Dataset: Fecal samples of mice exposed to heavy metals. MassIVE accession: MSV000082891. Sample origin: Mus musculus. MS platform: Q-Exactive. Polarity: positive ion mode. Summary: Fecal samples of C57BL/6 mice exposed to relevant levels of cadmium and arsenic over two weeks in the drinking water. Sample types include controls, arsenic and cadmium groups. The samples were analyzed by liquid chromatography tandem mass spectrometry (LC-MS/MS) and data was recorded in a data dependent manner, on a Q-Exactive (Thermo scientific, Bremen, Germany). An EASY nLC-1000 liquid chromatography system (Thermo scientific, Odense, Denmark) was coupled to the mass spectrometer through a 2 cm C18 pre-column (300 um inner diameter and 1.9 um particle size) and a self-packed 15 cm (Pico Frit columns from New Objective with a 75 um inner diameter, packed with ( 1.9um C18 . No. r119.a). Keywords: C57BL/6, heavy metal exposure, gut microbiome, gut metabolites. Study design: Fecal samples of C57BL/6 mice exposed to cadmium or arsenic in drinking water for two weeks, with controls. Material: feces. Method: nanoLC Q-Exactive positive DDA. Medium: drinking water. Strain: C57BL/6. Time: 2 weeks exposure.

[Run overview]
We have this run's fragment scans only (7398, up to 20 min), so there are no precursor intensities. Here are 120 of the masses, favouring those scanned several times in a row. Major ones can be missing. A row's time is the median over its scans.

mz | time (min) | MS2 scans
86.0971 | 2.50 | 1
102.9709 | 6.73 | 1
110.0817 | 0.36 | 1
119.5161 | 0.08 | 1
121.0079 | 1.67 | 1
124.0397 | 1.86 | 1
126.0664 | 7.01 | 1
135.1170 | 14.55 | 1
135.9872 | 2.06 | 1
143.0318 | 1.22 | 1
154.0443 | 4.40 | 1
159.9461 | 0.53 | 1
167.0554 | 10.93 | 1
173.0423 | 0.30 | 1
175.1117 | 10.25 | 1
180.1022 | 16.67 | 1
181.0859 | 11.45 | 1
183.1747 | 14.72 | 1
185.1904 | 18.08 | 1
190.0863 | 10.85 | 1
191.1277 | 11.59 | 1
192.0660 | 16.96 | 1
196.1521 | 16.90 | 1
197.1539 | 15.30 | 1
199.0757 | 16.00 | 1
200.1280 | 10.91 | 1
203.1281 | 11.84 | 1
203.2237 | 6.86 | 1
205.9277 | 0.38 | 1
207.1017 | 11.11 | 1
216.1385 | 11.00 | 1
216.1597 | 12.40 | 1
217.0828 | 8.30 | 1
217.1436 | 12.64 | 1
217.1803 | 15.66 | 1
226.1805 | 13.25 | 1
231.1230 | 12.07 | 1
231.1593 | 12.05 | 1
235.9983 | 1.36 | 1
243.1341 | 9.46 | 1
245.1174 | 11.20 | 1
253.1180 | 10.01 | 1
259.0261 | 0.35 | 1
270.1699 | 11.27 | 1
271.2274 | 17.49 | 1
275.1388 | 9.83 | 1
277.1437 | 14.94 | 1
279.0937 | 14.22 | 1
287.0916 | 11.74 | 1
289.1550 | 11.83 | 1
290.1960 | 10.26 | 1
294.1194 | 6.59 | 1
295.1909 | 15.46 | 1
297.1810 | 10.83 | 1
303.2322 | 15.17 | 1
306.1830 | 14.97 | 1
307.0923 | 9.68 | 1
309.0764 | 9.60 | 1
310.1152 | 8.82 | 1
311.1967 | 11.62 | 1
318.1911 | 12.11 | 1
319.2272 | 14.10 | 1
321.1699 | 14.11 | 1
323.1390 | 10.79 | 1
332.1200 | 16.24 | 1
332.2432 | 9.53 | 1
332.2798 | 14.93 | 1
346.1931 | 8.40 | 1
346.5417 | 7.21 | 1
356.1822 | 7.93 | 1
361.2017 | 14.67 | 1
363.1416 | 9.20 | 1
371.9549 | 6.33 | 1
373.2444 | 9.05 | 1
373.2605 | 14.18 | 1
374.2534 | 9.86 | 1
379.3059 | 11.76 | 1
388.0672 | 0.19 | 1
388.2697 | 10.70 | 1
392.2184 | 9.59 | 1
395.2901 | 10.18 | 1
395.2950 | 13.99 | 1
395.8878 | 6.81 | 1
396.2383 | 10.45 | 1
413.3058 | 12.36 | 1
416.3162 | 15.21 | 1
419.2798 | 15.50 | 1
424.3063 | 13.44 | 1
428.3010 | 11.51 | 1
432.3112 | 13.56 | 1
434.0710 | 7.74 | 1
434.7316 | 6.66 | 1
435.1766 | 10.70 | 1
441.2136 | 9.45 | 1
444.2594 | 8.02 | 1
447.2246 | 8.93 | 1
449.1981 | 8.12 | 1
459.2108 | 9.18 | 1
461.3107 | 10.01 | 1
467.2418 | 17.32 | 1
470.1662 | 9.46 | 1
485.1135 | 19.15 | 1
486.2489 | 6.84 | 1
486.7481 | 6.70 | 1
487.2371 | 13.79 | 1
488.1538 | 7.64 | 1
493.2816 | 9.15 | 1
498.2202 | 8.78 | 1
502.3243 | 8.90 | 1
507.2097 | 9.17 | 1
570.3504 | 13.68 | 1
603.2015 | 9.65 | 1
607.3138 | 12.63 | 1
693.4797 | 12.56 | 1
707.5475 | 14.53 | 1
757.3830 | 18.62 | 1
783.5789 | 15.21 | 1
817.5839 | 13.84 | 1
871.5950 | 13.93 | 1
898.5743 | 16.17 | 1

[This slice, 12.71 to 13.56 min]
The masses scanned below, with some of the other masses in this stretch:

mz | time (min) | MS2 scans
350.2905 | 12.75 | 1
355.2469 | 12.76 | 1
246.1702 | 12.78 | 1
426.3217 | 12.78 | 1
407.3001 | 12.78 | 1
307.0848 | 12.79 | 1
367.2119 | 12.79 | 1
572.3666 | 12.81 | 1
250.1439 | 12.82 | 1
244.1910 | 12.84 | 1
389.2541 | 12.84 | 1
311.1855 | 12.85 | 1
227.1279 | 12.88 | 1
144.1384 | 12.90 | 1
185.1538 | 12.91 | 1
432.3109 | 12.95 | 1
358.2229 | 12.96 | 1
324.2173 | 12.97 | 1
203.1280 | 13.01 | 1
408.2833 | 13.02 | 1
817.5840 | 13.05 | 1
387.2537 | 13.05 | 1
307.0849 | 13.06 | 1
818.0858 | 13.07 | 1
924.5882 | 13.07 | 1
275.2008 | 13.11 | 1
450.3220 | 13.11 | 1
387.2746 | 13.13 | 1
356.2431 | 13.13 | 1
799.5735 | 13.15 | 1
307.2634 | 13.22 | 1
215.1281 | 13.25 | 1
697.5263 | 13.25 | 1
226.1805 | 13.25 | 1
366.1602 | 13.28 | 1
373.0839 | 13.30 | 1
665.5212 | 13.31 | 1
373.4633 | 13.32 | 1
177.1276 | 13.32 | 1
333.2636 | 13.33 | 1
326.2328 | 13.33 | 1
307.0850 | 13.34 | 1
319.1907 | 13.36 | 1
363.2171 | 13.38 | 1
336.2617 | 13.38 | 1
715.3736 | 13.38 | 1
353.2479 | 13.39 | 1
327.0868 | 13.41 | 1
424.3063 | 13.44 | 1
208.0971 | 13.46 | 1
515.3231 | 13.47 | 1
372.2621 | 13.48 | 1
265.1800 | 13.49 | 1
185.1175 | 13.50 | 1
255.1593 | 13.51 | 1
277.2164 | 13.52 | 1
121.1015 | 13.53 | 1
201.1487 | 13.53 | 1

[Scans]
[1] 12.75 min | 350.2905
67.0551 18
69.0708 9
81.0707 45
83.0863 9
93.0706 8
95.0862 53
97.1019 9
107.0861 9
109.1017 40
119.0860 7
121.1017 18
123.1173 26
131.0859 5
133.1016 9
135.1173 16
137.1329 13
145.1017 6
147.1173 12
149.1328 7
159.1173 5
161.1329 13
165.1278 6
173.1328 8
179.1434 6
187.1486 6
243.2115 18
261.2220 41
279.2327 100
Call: Fragments: 279.2327 C18H31O2+, 261.2220 C18H29O+, 95.0862 C7H11+, 81.0707 C6H9+. Likely formula C18H36O5 ([M+NH4]+, ion C18H40NO5+). Estimated probability 0.94.
Possible structures for C18H36O5 [M+NH4]+ (probability): Isophloionolic acid, O=C(O)CCCCCCCC(O)C(O)CCCCCCCCO, p=19%; none of these, p=81%

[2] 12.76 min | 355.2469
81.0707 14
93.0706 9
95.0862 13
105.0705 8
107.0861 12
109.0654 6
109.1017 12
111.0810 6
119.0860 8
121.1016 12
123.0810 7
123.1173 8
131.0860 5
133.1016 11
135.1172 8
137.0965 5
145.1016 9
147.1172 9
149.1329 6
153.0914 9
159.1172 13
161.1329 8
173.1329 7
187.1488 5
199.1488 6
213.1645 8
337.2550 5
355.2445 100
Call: Fragment formulas: 159.1172 C12H15+, 121.1016 C9H13+, 109.1017 C8H13+, 107.0861 C8H11+, 95.0862 C7H11+, 81.0707 C6H9+. C20H34O5, [M+H]+: CC1CCC2(CO)C(C(=O)O)=CCCC2C1(C)CCC(CO)CCO or an isomer (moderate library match). Class: Prenol lipids.

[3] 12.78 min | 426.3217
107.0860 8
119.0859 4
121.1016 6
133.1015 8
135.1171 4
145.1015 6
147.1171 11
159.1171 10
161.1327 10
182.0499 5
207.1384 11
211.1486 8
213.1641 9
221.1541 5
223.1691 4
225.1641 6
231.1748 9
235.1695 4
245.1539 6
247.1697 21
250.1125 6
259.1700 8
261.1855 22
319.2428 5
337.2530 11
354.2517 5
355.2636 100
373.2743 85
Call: Fragments: 373.2743 C24H37O3+, 355.2636 C24H35O2+, 147.1171 C11H15+. [M+NH4]+ of C24H40O5. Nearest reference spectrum cholic acid, CC(CCC(=O)O)C1CCC2C3C(O)CC4CC(O)CCC4(C)C3CC(O)C12C; the fit is partial, so an isomer is as likely.

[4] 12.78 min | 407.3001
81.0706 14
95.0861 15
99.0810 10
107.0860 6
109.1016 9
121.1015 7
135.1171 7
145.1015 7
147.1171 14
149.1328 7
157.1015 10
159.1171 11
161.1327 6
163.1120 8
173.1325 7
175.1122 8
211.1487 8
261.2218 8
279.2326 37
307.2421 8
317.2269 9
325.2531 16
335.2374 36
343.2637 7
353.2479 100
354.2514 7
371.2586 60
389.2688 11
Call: Best ion formula, uncertain: C21H43O7+. A better scan would help confirm this. Some main peaks are unassigned, so the spectrum may be mixed.

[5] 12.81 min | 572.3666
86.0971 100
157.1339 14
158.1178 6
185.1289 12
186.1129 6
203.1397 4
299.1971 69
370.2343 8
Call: Peaks explained: 299.1971 C15H27N2O4+, 157.1339 C8H17N2O+, 86.0971 C5H12N+. Likely formula C27H49N5O8 ([M+H]+, ion C27H50N5O8+). Estimated probability 0.97. Class: Carboxylic acids and derivatives.

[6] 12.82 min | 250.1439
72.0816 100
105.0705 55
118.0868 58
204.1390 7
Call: Fragment formulas: 118.0868 C5H12NO2+, 105.0705 C8H9+, 72.0816 C4H10N+. Composition C14H20NO3+; not identified further. Estimated probability 1.00. Class: Carboxylic acids and derivatives.

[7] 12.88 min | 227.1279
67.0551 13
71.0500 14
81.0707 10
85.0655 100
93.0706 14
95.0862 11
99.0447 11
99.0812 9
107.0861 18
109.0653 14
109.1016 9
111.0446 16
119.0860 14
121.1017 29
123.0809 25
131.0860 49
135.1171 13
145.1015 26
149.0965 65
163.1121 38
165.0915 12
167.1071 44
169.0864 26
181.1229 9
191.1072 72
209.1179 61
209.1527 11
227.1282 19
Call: Neutral losses: H2O (water) to 209.1179, H4O2 (two waters) to 191.1072. C12H18O4, [M+H]+: 12-hydroxyjasmonic acid or an isomer (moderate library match). C1CC(CC(=O)O)C(CC=CCCO)C1=O

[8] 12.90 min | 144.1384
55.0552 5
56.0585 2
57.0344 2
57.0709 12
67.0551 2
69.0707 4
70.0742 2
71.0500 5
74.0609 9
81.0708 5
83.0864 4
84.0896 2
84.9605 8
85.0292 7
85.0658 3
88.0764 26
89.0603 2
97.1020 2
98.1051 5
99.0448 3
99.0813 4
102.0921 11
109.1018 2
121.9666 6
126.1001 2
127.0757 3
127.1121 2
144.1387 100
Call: Fragment formulas: 102.0921 C5H12NO+, 88.0764 C4H10NO+, 57.0709 C4H9+. Likely formula C8H17NO ([M+H]+, ion C8H18NO+). Estimated probability 0.95.
Possible structures for C8H17NO [M+H]+ (probability): Octanamide, CCCCCCCC(N)=O, p=38%; none of these, p=62%

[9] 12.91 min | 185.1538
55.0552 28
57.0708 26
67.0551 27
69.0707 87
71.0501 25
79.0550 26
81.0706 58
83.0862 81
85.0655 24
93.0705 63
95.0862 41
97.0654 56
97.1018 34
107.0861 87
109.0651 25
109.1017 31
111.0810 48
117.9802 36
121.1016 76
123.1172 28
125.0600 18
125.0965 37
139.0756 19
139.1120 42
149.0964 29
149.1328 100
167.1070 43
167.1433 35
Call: Assigned product ions: 149.1328 C11H17+, 107.0861 C8H11+, 69.0707 C5H9+. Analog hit: 5-Dodecanolide | CCCCCCCC1CCCC(=O)O1 | [M+H]+ | delta -14.0157 | -CH2. Likely C11H20O2, observed as [M+H]+. Probably one CH2 fewer (demethylated form or lower homolog); the site is not known. The formula is firmer than the structure.

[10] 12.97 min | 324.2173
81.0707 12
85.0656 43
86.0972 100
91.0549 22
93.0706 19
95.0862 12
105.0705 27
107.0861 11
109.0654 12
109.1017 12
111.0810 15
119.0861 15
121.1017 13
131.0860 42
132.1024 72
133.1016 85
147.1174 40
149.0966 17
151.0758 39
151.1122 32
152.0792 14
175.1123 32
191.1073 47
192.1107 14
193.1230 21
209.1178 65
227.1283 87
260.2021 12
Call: Assigned product ions: 227.1283 C12H19O4+, 86.0972 C5H12N+. Likely JA-L-Ile, CCC=CCC1C(=O)CCC1CC(=O)NC(C(=O)O)C(C)CC or a close isomer (C18H29NO4, [M+H]+). Estimated probability 0.87.

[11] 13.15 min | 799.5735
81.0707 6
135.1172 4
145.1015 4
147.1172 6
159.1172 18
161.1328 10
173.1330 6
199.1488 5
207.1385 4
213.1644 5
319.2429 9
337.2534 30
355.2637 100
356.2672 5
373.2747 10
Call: Best ion formula, uncertain: C48H79O9+. This ion alone may not settle the call. Estimated probability 0.78.

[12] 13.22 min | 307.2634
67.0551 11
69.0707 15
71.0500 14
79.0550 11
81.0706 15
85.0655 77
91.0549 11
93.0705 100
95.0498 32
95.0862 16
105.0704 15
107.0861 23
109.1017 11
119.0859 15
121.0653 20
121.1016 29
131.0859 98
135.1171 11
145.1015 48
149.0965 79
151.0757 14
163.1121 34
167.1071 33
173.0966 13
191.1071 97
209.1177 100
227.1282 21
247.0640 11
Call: Assigned ions: 149.0965 C10H13O+, 131.0859 C10H11+, 93.0705 C7H9+. Composition C20H35O2+; not identified further. Estimated probability 0.98.

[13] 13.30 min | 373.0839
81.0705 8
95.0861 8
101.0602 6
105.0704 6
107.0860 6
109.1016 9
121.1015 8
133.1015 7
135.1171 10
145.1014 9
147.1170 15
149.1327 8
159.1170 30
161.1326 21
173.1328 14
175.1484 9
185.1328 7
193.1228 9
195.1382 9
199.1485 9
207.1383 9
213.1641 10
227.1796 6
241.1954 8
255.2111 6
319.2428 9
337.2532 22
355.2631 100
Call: By mass alone: 161.1326 C12H17+, 159.1170 C12H15+, 147.1170 C11H15+, 145.1014 C11H13+, 135.1171 C10H15+.

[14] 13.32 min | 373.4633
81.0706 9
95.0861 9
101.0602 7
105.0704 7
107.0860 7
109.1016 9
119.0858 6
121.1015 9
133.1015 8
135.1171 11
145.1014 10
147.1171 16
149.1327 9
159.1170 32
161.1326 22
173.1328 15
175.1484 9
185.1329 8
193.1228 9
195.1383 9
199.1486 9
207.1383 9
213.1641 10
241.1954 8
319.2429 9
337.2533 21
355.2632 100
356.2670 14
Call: By mass alone: 173.1328 C13H17+, 161.1326 C12H17+, 159.1170 C12H15+, 147.1171 C11H15+, 135.1171 C10H15+.

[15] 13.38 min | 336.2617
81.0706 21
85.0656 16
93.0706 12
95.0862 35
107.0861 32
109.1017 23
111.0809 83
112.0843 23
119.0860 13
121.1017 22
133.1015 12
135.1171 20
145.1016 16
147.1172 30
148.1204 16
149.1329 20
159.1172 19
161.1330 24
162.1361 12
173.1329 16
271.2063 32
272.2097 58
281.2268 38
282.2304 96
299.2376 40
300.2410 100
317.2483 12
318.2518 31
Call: Best ion formula, uncertain: C21H35O3+. The selected precursor is its M+1 isotope peak. Estimated probability 0.66.

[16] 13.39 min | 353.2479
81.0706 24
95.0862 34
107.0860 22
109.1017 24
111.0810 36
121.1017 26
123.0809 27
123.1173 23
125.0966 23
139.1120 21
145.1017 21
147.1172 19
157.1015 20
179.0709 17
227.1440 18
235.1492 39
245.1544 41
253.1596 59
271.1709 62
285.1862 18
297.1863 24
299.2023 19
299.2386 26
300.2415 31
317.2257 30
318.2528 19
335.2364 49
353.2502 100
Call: Composition C24H33O2+; not identified further. A better scan would help confirm this. Estimated probability 0.98.
Possible structures (probability): CC(CCC(=O)O)C1CCC2C3C(O)C=C4CC(O)C=CC4(C)C3CCC12C as [M+H-2H2O]+ (in silico), p=7%; CC(C=CC(=O)O)C1CCC2C3C=CC4=CC=CCC4(C)C3CCC12C as [M+H]+, p=4%; none of these, p=89%

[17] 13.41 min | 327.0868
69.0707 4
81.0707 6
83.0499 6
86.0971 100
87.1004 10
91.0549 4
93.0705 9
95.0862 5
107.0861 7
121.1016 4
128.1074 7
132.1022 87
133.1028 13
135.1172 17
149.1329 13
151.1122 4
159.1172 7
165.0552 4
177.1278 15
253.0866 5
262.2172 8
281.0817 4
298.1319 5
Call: By mass alone: 107.0861 C8H11+, 93.0705 C7H9+, 86.0971 C5H12N+, 83.0499 C5H7O+, 81.0707 C6H9+.

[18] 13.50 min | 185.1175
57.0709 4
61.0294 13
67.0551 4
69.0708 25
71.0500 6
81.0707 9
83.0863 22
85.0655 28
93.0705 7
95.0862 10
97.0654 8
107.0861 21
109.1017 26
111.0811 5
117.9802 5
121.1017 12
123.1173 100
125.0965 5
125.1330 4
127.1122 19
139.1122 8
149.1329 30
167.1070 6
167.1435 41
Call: Assigned ions: 123.1173 C9H15+, 109.1017 C8H13+, 85.0655 C5H9O+, 69.0708 C5H9+. Composition C10H17O3+; not identified further. Estimated probability 0.99.

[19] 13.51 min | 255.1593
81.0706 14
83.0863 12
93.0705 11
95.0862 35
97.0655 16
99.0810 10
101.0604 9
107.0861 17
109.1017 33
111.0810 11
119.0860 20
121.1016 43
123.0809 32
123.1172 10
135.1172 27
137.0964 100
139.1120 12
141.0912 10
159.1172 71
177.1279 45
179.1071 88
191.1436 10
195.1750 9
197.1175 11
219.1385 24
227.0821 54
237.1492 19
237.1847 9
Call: Assigned product ions: 179.1071 C11H15O2+, 177.1279 C12H17O+, 159.1172 C12H15+, 137.0964 C9H13O+. Composition C14H23O4+; not identified further. Estimated probability 1.00.

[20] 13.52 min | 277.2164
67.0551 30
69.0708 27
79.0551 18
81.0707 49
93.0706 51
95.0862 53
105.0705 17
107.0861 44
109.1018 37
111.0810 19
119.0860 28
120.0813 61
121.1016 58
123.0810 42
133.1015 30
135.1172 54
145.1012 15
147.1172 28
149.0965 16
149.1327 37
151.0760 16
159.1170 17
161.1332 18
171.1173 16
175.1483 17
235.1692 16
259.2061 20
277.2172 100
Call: Losses from the precursor: H2O to 259.2061, C3H6 to 235.1692. By mass alone: 135.1172 C10H15+, 121.1016 C9H13+, 95.0862 C7H11+, 93.0706 C7H9+, 81.0707 C6H9+.

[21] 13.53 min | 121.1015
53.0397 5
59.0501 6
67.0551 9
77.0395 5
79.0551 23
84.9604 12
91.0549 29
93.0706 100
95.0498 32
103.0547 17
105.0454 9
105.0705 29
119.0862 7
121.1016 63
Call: Composition C9H13+; not identified further. Estimated probability 1.00.
Possible structures for C9H14O [M+H-H2O]+ (probability): 2-methylocta-3,5,7-trien-2-ol, C=CC=CC=CC(C)(C)O, p=13%; nona-3,5,7-trien-2-ol, CC=CC=CC=CC(C)O, p=9%; 2,6-dimethylhept-5-en-3-yn-2-ol, CC(C)=CC#CC(C)(C)O, p=4%; none of these, p=74%

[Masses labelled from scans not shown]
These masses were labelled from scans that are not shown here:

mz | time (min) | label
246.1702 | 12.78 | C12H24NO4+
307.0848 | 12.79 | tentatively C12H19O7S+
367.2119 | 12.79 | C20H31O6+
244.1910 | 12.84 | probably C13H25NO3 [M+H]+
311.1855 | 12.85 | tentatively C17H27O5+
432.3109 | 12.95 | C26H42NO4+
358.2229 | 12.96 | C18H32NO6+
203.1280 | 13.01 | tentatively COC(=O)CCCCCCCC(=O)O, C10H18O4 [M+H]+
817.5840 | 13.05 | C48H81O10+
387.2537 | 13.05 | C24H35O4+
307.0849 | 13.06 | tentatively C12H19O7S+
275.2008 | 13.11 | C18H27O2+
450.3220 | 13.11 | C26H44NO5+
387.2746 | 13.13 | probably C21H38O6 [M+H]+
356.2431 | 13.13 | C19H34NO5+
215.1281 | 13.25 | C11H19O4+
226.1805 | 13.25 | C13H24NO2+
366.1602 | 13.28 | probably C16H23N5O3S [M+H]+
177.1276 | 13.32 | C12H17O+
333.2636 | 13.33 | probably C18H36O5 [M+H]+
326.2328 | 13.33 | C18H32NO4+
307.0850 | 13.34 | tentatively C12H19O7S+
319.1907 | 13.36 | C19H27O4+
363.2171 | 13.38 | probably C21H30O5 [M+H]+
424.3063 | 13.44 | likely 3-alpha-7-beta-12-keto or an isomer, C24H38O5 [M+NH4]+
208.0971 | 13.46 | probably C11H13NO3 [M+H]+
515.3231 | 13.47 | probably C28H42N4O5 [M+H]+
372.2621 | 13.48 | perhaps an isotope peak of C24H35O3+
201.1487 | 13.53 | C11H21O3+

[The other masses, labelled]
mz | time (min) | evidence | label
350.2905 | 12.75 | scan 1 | probably C18H36O5 [M+NH4]+
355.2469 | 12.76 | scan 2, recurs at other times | tentatively CC1CCC2(CO)C(C(=O)O)=CCCC2C1(C)CCC(CO)CCO or an isomer, C20H34O5 [M+H]+ (perhaps background, or a peak's tail)
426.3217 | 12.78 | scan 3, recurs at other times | tentatively cholic acid or an isomer, C24H40O5 [M+NH4]+ (perhaps background, or a peak's tail)
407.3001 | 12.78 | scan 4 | tentatively C21H43O7+ (the spectrum may be mixed)
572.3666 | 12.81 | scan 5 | probably C27H49N5O8 [M+H]+
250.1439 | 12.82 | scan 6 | C14H20NO3+
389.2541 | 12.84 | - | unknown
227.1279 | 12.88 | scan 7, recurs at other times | tentatively 12-hydroxyjasmonic acid or an isomer, C12H18O4 [M+H]+ (perhaps background, or a peak's tail)
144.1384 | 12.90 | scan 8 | probably C8H17NO [M+H]+
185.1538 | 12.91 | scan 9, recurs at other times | probably C11H20O2 [M+H]+ (perhaps background, or a peak's tail)
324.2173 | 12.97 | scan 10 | likely JA-L-Ile or an isomer, C18H29NO4 [M+H]+
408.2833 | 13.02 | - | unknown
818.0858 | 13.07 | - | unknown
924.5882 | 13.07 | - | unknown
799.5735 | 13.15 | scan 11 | tentatively C48H79O9+
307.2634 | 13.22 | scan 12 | C20H35O2+
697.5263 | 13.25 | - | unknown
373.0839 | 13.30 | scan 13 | unknown
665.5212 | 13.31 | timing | probably [2M+H]+ of the molecule that gives 333.2636 (C18H36O5)
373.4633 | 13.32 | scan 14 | unknown
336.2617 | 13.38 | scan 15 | perhaps an isotope peak of C21H35O3+
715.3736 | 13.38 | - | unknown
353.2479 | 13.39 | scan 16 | probably C24H33O2+
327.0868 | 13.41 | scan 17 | unknown
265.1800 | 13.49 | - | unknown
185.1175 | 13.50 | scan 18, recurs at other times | C10H17O3+ (perhaps background, or a peak's tail)
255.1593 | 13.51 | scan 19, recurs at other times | C14H23O4+ (perhaps background, or a peak's tail)
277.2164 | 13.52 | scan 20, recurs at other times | unknown (perhaps background, or a peak's tail)
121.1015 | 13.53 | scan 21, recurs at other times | C9H13+ (perhaps background, or a peak's tail)

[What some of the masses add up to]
- At 13.33 min, 2 masses probably come from one molecule, C18H36O5: 333.2636 [M+H]+ and 665.5212 [2M+H]+.